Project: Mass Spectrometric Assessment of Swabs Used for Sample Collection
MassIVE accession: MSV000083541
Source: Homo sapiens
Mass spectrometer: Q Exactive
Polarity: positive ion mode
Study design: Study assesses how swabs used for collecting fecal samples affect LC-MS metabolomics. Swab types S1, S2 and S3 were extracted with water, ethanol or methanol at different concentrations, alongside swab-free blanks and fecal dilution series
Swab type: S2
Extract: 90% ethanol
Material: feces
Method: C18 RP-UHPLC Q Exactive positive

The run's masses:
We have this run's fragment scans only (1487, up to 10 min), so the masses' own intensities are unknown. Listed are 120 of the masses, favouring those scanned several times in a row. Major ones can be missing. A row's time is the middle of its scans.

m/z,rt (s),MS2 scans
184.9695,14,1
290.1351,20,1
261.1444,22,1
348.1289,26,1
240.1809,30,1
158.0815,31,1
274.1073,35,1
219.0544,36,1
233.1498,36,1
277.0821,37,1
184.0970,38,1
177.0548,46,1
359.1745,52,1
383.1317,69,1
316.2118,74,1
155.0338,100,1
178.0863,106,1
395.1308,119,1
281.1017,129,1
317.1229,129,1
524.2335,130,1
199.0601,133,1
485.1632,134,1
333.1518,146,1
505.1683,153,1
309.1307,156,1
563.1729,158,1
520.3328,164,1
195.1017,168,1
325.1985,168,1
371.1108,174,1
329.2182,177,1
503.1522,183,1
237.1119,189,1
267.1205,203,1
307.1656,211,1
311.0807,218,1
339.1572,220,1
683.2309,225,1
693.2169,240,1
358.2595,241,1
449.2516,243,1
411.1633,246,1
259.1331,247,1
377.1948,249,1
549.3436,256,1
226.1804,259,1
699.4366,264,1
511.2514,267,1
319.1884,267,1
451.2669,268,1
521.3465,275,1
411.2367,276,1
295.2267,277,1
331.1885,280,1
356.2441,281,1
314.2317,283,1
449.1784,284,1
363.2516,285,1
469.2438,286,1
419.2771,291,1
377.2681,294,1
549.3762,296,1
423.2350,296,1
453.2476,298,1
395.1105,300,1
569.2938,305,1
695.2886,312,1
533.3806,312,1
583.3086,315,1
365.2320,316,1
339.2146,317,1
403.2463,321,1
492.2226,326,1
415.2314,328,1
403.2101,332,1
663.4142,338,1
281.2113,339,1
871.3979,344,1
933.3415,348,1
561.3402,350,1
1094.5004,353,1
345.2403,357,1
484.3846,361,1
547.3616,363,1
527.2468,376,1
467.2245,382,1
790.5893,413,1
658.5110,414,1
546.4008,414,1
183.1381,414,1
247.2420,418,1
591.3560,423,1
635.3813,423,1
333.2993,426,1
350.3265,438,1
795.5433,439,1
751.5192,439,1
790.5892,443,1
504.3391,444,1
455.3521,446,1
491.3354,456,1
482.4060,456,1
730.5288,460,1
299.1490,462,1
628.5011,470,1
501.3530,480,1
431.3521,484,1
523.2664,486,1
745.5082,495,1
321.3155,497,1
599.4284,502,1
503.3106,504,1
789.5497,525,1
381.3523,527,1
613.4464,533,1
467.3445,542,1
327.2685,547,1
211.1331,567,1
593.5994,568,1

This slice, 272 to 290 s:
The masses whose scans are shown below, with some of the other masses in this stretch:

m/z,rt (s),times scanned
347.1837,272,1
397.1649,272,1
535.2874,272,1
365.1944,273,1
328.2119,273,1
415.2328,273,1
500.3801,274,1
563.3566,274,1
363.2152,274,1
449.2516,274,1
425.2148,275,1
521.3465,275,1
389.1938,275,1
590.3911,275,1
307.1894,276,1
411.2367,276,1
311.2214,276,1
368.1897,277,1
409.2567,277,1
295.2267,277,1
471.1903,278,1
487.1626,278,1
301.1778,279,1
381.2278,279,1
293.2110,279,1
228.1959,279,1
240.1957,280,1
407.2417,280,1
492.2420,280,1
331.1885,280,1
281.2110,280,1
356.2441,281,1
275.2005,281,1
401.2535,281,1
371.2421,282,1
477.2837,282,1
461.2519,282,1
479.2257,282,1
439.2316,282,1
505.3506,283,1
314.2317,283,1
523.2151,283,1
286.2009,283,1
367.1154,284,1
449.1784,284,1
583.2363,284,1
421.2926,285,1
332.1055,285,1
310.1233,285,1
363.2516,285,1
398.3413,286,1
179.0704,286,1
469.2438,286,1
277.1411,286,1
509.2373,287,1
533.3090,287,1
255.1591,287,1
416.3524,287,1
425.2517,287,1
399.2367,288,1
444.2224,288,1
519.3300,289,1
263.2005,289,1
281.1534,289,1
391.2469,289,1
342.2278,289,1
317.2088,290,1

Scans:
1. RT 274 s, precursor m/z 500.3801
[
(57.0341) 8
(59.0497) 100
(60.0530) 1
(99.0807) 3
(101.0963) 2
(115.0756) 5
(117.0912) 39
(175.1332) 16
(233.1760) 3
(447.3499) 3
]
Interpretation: [M+NH4]+ of C24H50O9, probably PPG (8), CC(O)COC(C)COC(C)COC(C)COC(C)COC(C)COC(C)COC(C)CO.
Ranked candidates for C24H50O9 [M+NH4]+:
PPG (8), CC(O)COC(C)COC(C)COC(C)COC(C)COC(C)COC(C)COC(C)CO, p=0.72
CC(O)COC(C)COC(C)COC(C)COCC(C)OCC(C)OCC(C)OCC(C)O, p=0.06
other, p=0.22
Peaks:
57.0341 C3H5O+
59.0497 C3H7O+
115.0756 C6H11O2+
117.0912 C6H13O2+
175.1332 C9H19O3+

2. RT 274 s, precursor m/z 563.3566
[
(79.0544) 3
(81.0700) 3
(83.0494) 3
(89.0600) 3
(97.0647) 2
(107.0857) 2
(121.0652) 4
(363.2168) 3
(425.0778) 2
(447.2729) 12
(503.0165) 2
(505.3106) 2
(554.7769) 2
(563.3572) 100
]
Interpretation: Small ions: 121.0652 C8H9O+, 107.0857 C8H11+, 89.0600 C4H9O2+, 83.0494 C5H7O+, 81.0700 C6H9+, 79.0544 C6H7+. Often a marker: 89.0600 (polyethylene glycol unit); isomers are possible. No formula scored well. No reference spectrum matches.

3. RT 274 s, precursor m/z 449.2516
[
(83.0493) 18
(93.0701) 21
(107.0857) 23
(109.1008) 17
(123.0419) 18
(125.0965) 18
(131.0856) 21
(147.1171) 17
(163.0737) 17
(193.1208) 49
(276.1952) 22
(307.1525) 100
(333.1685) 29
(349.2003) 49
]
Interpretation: Ion formula probably C23H38NaO7+.
Peaks:
83.0493 C5H7O+
93.0701 C7H9+
107.0857 C8H11+
109.1008 C8H13+
123.0419 C5H8NaO2+
125.0965 C8H13O+
131.0856 C10H11+
147.1171 C11H15+
163.0737 C8H12NaO2+
193.1208 C10H18NaO2+
307.1525 C15H24NaO5+
333.1685 C17H26NaO5+

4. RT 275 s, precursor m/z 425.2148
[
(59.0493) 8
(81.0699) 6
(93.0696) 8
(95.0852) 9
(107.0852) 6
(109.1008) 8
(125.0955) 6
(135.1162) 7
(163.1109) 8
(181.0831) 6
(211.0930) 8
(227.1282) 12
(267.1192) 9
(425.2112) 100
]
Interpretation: Small ions: 109.1008 C8H13+, 107.0852 C8H11+, 95.0852 C7H11+, 93.0696 C7H9+, 81.0699 C6H9+, 59.0493 C3H7O+. No formula scored well. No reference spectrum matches.

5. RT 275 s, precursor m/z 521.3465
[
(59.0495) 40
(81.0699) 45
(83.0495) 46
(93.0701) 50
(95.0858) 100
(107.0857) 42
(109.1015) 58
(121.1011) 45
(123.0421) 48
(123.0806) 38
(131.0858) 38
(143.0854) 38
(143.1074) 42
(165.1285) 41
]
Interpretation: Small ions: 143.1074 C8H15O2+, 143.0854 C11H11+, 131.0858 C10H11+, 123.0806 C8H11O+, 121.1011 C9H13+, 109.1015 C8H13+, 107.0857 C8H11+, 95.0858 C7H11+, 93.0701 C7H9+, 83.0495 C5H7O+, 81.0699 C6H9+, 59.0495 C3H7O+. No formula scored well. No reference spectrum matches.

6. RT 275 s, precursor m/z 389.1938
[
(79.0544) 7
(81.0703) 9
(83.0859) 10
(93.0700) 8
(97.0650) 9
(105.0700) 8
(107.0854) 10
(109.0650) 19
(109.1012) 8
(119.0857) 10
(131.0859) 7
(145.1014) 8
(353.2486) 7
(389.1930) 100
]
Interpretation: Small ions: 145.1014 C11H13+, 131.0859 C10H11+, 119.0857 C9H11+, 109.1012 C8H13+, 109.0650 C7H9O+, 107.0854 C8H11+, 105.0700 C8H9+, 97.0650 C6H9O+, 93.0700 C7H9+, 83.0859 C6H11+, 81.0703 C6H9+, 79.0544 C6H7+. No formula scored well. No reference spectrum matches.

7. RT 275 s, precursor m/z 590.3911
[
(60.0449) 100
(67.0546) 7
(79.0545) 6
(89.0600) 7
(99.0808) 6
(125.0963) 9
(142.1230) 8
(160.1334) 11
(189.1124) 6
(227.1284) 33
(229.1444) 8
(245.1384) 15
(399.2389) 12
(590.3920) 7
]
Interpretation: Small ions: 160.1334 C8H18NO2+, 142.1230 C8H16NO+, 125.0963 C8H13O+, 99.0808 C6H11O+, 89.0600 C4H9O2+, 79.0545 C6H7+, 67.0546 C5H7+, 60.0449 C2H6NO+. Tentative formulas, best first: C30H56NO10+, score 0.48. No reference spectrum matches.

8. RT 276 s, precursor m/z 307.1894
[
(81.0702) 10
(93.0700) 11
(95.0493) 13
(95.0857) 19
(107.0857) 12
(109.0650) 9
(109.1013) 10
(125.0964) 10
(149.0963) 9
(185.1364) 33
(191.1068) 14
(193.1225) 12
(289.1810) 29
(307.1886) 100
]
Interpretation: Small ions: 149.0963 C10H13O+, 125.0964 C8H13O+, 109.1013 C8H13+, 109.0650 C7H9O+, 107.0857 C8H11+, 95.0857 C7H11+, 95.0493 C6H7O+, 93.0700 C7H9+, 81.0702 C6H9+. No formula scored well. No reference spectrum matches.

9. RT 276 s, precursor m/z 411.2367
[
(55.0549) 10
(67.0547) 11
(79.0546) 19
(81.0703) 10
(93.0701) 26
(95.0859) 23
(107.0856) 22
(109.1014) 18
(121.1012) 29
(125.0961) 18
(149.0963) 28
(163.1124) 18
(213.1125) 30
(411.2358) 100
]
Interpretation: Tentative formulas, best first: C22H35O7+, score 0.50. Top candidate: [M+H]+ of C22H34O7. Assuming C22H35O7+: fragments: 213.1125 C11H17O4+, 163.1124 C11H15O+, 149.0963 C10H13O+, 125.0961 C8H13O+, 121.1012 C9H13+, 109.1014 C8H13+, 107.0856 C8H11+, 95.0859 C7H11+, 93.0701 C7H9+, 81.0703 C6H9+, 79.0546 C6H7+, 67.0547 C5H7+, 55.0549 C4H7+. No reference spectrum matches.

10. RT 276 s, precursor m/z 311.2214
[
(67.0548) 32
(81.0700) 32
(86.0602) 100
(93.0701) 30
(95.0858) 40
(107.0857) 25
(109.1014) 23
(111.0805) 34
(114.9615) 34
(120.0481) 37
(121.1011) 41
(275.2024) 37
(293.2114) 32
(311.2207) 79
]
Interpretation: Composition C18H31O4+; not identified further.
Peaks:
67.0548 C5H7+
81.0700 C6H9+
93.0701 C7H9+
95.0858 C7H11+
107.0857 C8H11+
109.1014 C8H13+
111.0805 C7H11O+
121.1011 C9H13+
293.2114 C18H29O3+
311.2207 precursor

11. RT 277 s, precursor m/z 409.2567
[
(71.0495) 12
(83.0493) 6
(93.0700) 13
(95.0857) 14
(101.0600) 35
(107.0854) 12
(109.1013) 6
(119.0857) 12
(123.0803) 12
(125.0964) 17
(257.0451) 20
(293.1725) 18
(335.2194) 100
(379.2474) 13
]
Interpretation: Mass differences fit CH2O to 379.2474. Small ions: 125.0964 C8H13O+, 119.0857 C9H11+, 109.1013 C8H13+, 107.0854 C8H11+, 101.0600 C5H9O2+, 95.0857 C7H11+, 93.0700 C7H9+, 83.0493 C5H7O+, 71.0495 C4H7O+. Tentative formulas, best first: C21H36F3O4+, score 0.08. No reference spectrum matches.

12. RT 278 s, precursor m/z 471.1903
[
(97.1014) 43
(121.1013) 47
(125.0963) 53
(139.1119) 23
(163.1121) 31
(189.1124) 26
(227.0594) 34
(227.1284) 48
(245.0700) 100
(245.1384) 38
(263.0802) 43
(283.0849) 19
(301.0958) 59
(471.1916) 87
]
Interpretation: Small ions: 163.1121 C11H15O+, 139.1119 C9H15O+, 125.0963 C8H13O+, 121.1013 C9H13+, 97.1014 C7H13+. No formula scored well. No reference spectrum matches.

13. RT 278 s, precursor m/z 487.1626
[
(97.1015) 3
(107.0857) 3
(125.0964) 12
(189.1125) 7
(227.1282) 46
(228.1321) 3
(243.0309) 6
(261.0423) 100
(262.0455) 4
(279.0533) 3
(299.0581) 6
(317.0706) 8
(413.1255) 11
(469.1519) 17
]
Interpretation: Mass differences fit H2O to 469.1519. Small ions: 125.0964 C8H13O+. Tentative formulas, best first: C29H24N2NaO4+, score 0.23. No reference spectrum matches.

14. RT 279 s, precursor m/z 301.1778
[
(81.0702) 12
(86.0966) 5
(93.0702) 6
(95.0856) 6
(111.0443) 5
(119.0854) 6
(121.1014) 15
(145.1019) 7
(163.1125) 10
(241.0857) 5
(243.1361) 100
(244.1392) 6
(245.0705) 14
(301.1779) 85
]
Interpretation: Ion formula probably C17H26NaO3+.
Peaks:
81.0702 C6H9+
93.0702 C7H9+
95.0856 C7H11+
111.0443 C6H7O2+
119.0854 C9H11+
121.1014 C9H13+
145.1019 C11H13+
163.1125 C11H15O+
243.1361 C14H20NaO2+
301.1779 precursor

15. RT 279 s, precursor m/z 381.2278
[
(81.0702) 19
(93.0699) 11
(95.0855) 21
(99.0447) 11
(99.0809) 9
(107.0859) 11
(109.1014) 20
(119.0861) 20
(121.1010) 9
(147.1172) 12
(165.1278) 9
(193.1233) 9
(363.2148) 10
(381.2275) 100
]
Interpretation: Ion formula probably C21H33O6+.
Peaks:
81.0702 C6H9+
93.0699 C7H9+
95.0855 C7H11+
99.0447 C5H7O2+
99.0809 C6H11O+
107.0859 C8H11+
109.1014 C8H13+
119.0861 C9H11+
121.1010 C9H13+
147.1172 C11H15+
165.1278 C11H17O+
193.1233 C12H17O2+
381.2275 precursor

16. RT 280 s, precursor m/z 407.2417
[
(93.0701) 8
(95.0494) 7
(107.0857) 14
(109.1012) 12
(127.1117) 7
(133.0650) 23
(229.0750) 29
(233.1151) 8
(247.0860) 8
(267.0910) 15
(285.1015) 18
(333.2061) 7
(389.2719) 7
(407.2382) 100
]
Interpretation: Small ions: 109.1012 C8H13+, 107.0857 C8H11+, 95.0494 C6H7O+, 93.0701 C7H9+. No formula scored well. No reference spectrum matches.

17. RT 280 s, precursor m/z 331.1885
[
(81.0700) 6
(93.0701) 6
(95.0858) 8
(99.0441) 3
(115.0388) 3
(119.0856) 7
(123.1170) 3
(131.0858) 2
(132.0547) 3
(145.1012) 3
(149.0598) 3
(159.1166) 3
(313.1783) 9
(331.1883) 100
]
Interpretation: Ion formula probably C18H28NaO4+.
Peaks:
81.0700 C6H9+
93.0701 C7H9+
95.0858 C7H11+
99.0441 C5H7O2+
115.0388 C5H7O3+
119.0856 C9H11+
123.1170 C9H15+
131.0858 C10H11+
145.1012 C11H13+
149.0598 C9H9O2+
159.1166 C12H15+
313.1783 C18H26NaO3+
331.1883 precursor

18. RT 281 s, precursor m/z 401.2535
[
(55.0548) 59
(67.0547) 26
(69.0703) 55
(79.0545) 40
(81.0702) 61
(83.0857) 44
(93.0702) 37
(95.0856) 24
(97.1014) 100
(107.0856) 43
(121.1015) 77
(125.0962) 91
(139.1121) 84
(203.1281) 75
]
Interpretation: C21H37O7+; most likely C21H36O7 as [M+H]+. No structure assigned. This scan alone may not settle the call.
Peaks:
55.0548 C4H7+
67.0547 C5H7+
69.0703 C5H9+
79.0545 C6H7+
81.0702 C6H9+
83.0857 C6H11+
93.0702 C7H9+
95.0856 C7H11+
97.1014 C7H13+
107.0856 C8H11+
121.1015 C9H13+
125.0962 C8H13O+
139.1121 C9H15O+
203.1281 C10H19O4+

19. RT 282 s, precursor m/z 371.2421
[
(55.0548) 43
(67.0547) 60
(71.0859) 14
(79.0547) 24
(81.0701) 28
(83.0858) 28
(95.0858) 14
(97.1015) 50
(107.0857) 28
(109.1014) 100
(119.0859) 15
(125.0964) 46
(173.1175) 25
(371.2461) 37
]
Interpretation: C20H35O6+; most likely C20H34O6 as [M+H]+. No structure assigned.
Peaks:
55.0548 C4H7+
67.0547 C5H7+
71.0859 C5H11+
79.0547 C6H7+
81.0701 C6H9+
83.0858 C6H11+
95.0858 C7H11+
97.1015 C7H13+
107.0857 C8H11+
109.1014 C8H13+
119.0859 C9H11+
125.0964 C8H13O+
173.1175 C9H17O3+
371.2461 precursor

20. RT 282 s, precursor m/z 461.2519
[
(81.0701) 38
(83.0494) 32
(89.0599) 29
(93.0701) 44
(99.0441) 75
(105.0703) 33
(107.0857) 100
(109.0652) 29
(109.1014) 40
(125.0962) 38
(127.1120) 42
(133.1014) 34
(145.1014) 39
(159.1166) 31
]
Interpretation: Ion formula probably C26H37O7+. This scan alone may not settle the call.
Peaks:
81.0701 C6H9+
83.0494 C5H7O+
93.0701 C7H9+
99.0441 C5H7O2+
105.0703 C8H9+
107.0857 C8H11+
109.0652 C7H9O+
109.1014 C8H13+
125.0962 C8H13O+
127.1120 C8H15O+
133.1014 C10H13+
145.1014 C11H13+
159.1166 C12H15+

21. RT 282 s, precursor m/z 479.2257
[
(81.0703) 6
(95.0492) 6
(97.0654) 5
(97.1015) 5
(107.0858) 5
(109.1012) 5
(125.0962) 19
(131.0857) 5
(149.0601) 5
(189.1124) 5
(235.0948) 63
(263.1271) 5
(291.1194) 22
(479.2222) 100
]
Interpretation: Small ions: 131.0857 C10H11+, 125.0962 C8H13O+, 109.1012 C8H13+, 107.0858 C8H11+, 97.1015 C7H13+, 97.0654 C6H9O+, 95.0492 C6H7O+, 81.0703 C6H9+. Tentative formulas, best first: C23H36NaO9+, score 0.26. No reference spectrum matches.

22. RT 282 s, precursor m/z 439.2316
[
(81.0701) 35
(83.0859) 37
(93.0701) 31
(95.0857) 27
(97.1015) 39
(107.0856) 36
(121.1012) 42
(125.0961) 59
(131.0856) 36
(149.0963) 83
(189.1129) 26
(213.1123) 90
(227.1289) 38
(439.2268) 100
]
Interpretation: Small ions: 149.0963 C10H13O+, 131.0856 C10H11+, 121.1012 C9H13+, 107.0856 C8H11+, 97.1015 C7H13+, 95.0857 C7H11+, 93.0701 C7H9+, 83.0859 C6H11+, 81.0701 C6H9+. Tentative formulas, best first: C23H35O8+, score 0.50. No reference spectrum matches.

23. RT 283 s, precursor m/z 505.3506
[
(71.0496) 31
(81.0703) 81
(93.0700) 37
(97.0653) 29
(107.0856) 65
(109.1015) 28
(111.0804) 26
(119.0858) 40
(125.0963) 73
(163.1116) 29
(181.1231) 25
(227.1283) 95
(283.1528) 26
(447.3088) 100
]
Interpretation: Ion formula probably C30H49O6+.
Peaks:
71.0496 C4H7O+
81.0703 C6H9+
93.0700 C7H9+
97.0653 C6H9O+
107.0856 C8H11+
109.1015 C8H13+
111.0804 C7H11O+
119.0858 C9H11+
125.0963 C8H13O+
163.1116 C11H15O+
181.1231 C11H17O2+
227.1283 C12H19O4+

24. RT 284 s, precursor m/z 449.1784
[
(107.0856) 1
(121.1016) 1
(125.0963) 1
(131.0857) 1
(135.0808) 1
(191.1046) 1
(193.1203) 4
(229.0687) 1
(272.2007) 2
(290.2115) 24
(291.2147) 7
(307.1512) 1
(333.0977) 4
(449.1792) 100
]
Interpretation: Ion formula probably C21H30NaO9+. This scan alone may not settle the call.

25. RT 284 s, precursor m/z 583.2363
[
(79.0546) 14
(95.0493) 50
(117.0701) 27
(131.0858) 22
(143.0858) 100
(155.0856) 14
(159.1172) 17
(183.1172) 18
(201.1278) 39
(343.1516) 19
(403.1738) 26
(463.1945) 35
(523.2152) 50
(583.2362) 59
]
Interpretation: Ion formula probably C26H40NaO13+.
Peaks:
79.0546 C6H7+
95.0493 C6H7O+
117.0701 C9H9+
131.0858 C10H11+
143.0858 C11H11+
155.0856 C12H11+
159.1172 C12H15+
183.1172 C14H15+
201.1278 C14H17O+
343.1516 C18H24NaO5+
403.1738 C20H28NaO7+
463.1945 C22H32NaO9+
523.2152 C24H36NaO11+
583.2362 precursor

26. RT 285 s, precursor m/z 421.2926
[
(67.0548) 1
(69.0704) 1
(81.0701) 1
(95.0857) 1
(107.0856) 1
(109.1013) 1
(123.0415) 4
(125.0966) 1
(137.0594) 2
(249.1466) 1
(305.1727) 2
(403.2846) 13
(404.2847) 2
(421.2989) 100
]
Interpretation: Small ions: 125.0966 C8H13O+, 109.1013 C8H13+, 107.0856 C8H11+, 95.0857 C7H11+, 81.0701 C6H9+, 69.0704 C5H9+, 67.0548 C5H7+. No formula scored well. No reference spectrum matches.

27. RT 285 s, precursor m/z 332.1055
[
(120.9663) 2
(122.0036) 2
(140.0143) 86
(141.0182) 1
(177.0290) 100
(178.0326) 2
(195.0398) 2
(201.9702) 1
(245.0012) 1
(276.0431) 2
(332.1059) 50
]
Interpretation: Ion formula probably C12H24NNaO4PS+.
Peaks:
177.0290 C4H11NaO4P+
332.1059 precursor

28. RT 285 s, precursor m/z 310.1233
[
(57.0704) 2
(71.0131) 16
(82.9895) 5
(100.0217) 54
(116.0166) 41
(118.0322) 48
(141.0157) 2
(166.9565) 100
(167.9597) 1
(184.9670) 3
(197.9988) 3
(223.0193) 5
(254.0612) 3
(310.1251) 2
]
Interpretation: Ion formula probably C12H25NO4PS+.
Ranked candidates for C12H24NO4PS [M+H]+:
CCCCOP(=O)(OCCCC)SC=CC(=O)NC (in silico), p=0.13
other, p=0.87
Peaks:
82.9895 H4O3P+
100.0217 C4H6NS+
116.0166 C4H6NOS+
118.0322 C4H8NOS+
166.9565 C3H4O4PS+
223.0193 C7H12O4PS+
310.1251 precursor

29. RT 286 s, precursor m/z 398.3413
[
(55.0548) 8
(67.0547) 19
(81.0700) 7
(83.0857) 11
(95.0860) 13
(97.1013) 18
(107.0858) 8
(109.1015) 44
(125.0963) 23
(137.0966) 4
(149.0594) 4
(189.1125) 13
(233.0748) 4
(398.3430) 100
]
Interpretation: Ion formula probably C27H44NO+.
Peaks:
55.0548 C4H7+
67.0547 C5H7+
81.0700 C6H9+
83.0857 C6H11+
95.0860 C7H11+
97.1013 C7H13+
107.0858 C8H11+
109.1015 C8H13+
125.0963 C8H13O+
137.0966 C9H13O+
398.3430 precursor

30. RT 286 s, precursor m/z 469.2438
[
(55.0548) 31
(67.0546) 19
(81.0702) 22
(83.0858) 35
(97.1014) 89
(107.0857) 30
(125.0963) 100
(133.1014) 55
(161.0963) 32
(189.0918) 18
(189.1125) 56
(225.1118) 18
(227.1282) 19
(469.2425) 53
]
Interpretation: Ion formula probably C24H37O9+.
Peaks:
55.0548 C4H7+
67.0546 C5H7+
81.0702 C6H9+
83.0858 C6H11+
97.1014 C7H13+
107.0857 C8H11+
125.0963 C8H13O+
133.1014 C10H13+
161.0963 C11H13O+
189.0918 C12H13O2+
189.1125 C9H17O4+
225.1118 C12H17O4+
227.1282 C12H19O4+
469.2425 precursor

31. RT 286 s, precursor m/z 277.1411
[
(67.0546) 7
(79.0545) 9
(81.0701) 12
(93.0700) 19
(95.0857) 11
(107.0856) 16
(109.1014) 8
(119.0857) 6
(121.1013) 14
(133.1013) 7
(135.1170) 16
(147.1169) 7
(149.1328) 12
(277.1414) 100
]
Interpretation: C14H22NaO4+; most likely C14H22O4 as [M+Na]+. No structure assigned.
Peaks:
67.0546 C5H7+
79.0545 C6H7+
81.0701 C6H9+
93.0700 C7H9+
95.0857 C7H11+
107.0856 C8H11+
109.1014 C8H13+
119.0857 C9H11+
121.1013 C9H13+
133.1013 C10H13+
135.1170 C10H15+
147.1169 C11H15+
149.1328 C11H17+
277.1414 precursor

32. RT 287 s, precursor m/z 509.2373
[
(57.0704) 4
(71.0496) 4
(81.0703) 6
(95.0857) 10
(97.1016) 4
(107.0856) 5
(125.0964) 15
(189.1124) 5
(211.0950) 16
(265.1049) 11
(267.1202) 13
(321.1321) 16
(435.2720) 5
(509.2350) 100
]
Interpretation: Small ions: 125.0964 C8H13O+, 107.0856 C8H11+, 97.1016 C7H13+, 95.0857 C7H11+, 81.0703 C6H9+, 71.0496 C4H7O+, 57.0704 C4H9+. No formula scored well. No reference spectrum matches.

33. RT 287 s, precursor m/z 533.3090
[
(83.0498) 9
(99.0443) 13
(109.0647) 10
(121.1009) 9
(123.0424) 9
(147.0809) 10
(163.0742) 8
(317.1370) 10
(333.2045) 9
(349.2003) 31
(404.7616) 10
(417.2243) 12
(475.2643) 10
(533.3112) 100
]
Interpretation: Small ions: 121.1009 C9H13+, 99.0443 C5H7O2+, 83.0498 C5H7O+. No formula scored well. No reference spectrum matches.

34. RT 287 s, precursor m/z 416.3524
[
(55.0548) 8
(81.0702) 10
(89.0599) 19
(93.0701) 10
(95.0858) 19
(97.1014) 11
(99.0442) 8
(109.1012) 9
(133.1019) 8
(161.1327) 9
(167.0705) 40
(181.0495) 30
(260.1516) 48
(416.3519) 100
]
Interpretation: Composition C27H46NO2+; not identified further. This scan alone may not settle the call.
Peaks:
55.0548 C4H7+
81.0702 C6H9+
93.0701 C7H9+
95.0858 C7H11+
97.1014 C7H13+
99.0442 C5H7O2+
109.1012 C8H13+
133.1019 C10H13+
161.1327 C12H17+
416.3519 precursor

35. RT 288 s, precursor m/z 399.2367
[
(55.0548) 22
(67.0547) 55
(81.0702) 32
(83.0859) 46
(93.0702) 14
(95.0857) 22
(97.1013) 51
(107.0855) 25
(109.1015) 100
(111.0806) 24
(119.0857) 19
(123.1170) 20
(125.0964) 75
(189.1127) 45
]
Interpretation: C21H35O7+; most likely C21H34O7 as [M+H]+. No structure assigned. This scan alone may not settle the call.
Peaks:
55.0548 C4H7+
67.0547 C5H7+
81.0702 C6H9+
83.0859 C6H11+
93.0702 C7H9+
95.0857 C7H11+
97.1013 C7H13+
107.0855 C8H11+
109.1015 C8H13+
111.0806 C7H11O+
119.0857 C9H11+
123.1170 C9H15+
125.0964 C8H13O+
189.1127 C9H17O4+

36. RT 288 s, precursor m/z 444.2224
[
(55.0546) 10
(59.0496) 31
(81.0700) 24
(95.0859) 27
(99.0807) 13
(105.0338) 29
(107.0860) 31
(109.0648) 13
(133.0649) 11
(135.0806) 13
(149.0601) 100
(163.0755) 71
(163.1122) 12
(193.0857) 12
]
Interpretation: C21H34NO9+; most likely C21H30O9 as [M+NH4]+. No structure assigned.
Peaks:
55.0546 C4H7+
59.0496 C3H7O+
81.0700 C6H9+
95.0859 C7H11+
99.0807 C6H11O+
105.0338 C7H5O+
107.0860 C8H11+
109.0648 C7H9O+
133.0649 C9H9O+
135.0806 C9H11O+
149.0601 C9H9O2+
163.0755 C10H11O2+
163.1122 C11H15O+
193.0857 C11H13O3+

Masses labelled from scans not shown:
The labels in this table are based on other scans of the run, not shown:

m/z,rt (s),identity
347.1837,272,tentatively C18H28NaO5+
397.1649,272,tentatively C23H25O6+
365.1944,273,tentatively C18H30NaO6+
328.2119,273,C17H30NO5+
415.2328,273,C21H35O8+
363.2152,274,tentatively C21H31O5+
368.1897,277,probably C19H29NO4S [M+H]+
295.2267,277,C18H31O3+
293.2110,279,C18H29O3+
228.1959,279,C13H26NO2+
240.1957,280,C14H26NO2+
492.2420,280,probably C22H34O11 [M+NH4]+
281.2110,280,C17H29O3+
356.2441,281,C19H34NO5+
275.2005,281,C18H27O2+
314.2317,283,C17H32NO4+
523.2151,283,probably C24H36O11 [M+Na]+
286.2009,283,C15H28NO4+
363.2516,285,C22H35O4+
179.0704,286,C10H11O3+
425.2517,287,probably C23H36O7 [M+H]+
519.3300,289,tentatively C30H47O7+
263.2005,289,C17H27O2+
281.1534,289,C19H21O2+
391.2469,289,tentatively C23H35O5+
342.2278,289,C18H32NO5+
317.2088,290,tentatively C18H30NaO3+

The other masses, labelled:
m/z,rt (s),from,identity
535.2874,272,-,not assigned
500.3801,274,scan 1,"likely PPG (8), C24H50O9 [M+NH4]+, usually a lab contaminant"
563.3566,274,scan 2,not assigned
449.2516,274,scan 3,tentatively C23H38NaO7+
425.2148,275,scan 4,not assigned
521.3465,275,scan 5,not assigned
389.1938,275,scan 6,not assigned
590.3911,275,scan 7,not assigned
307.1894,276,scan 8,not assigned
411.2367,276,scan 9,not assigned
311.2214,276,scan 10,C18H31O4+
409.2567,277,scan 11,not assigned
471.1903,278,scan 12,not assigned
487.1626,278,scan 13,not assigned
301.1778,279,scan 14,tentatively C17H26NaO3+
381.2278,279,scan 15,tentatively C21H33O6+
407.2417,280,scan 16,not assigned
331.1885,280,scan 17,tentatively C18H28NaO4+
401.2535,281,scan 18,probably C21H36O7 [M+H]+
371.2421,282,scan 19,probably C20H34O6 [M+H]+
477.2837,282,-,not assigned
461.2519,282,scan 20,tentatively C26H37O7+
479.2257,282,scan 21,not assigned
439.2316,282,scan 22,not assigned
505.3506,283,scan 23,tentatively C30H49O6+
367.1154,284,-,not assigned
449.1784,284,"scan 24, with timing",probably [M+Na]+ of the molecule that gives 444.2224 (C21H30O9)
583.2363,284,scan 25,tentatively C26H40NaO13+
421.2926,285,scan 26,not assigned
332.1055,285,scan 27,tentatively C12H24NNaO4PS+
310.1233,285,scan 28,tentatively C12H25NO4PS+
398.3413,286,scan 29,tentatively C27H44NO+
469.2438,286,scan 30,tentatively C24H37O9+
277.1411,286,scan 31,probably C14H22O4 [M+Na]+
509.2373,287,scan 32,not assigned
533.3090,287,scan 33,not assigned
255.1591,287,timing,probably [M+H]+ of the molecule that gives 277.1411 (C14H22O4)
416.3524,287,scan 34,probably C27H46NO2+
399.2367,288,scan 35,probably C21H34O7 [M+H]+
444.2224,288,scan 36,probably C21H30O9 [M+NH4]+

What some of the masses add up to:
- At 286 s, 2 masses probably come from one molecule, C14H22O4: 277.1411 [M+Na]+ and 255.1591 [M+H]+.
- At 288 s, 2 masses probably come from one molecule, C21H30O9: 444.2224 [M+NH4]+ and 449.1784 [M+Na]+.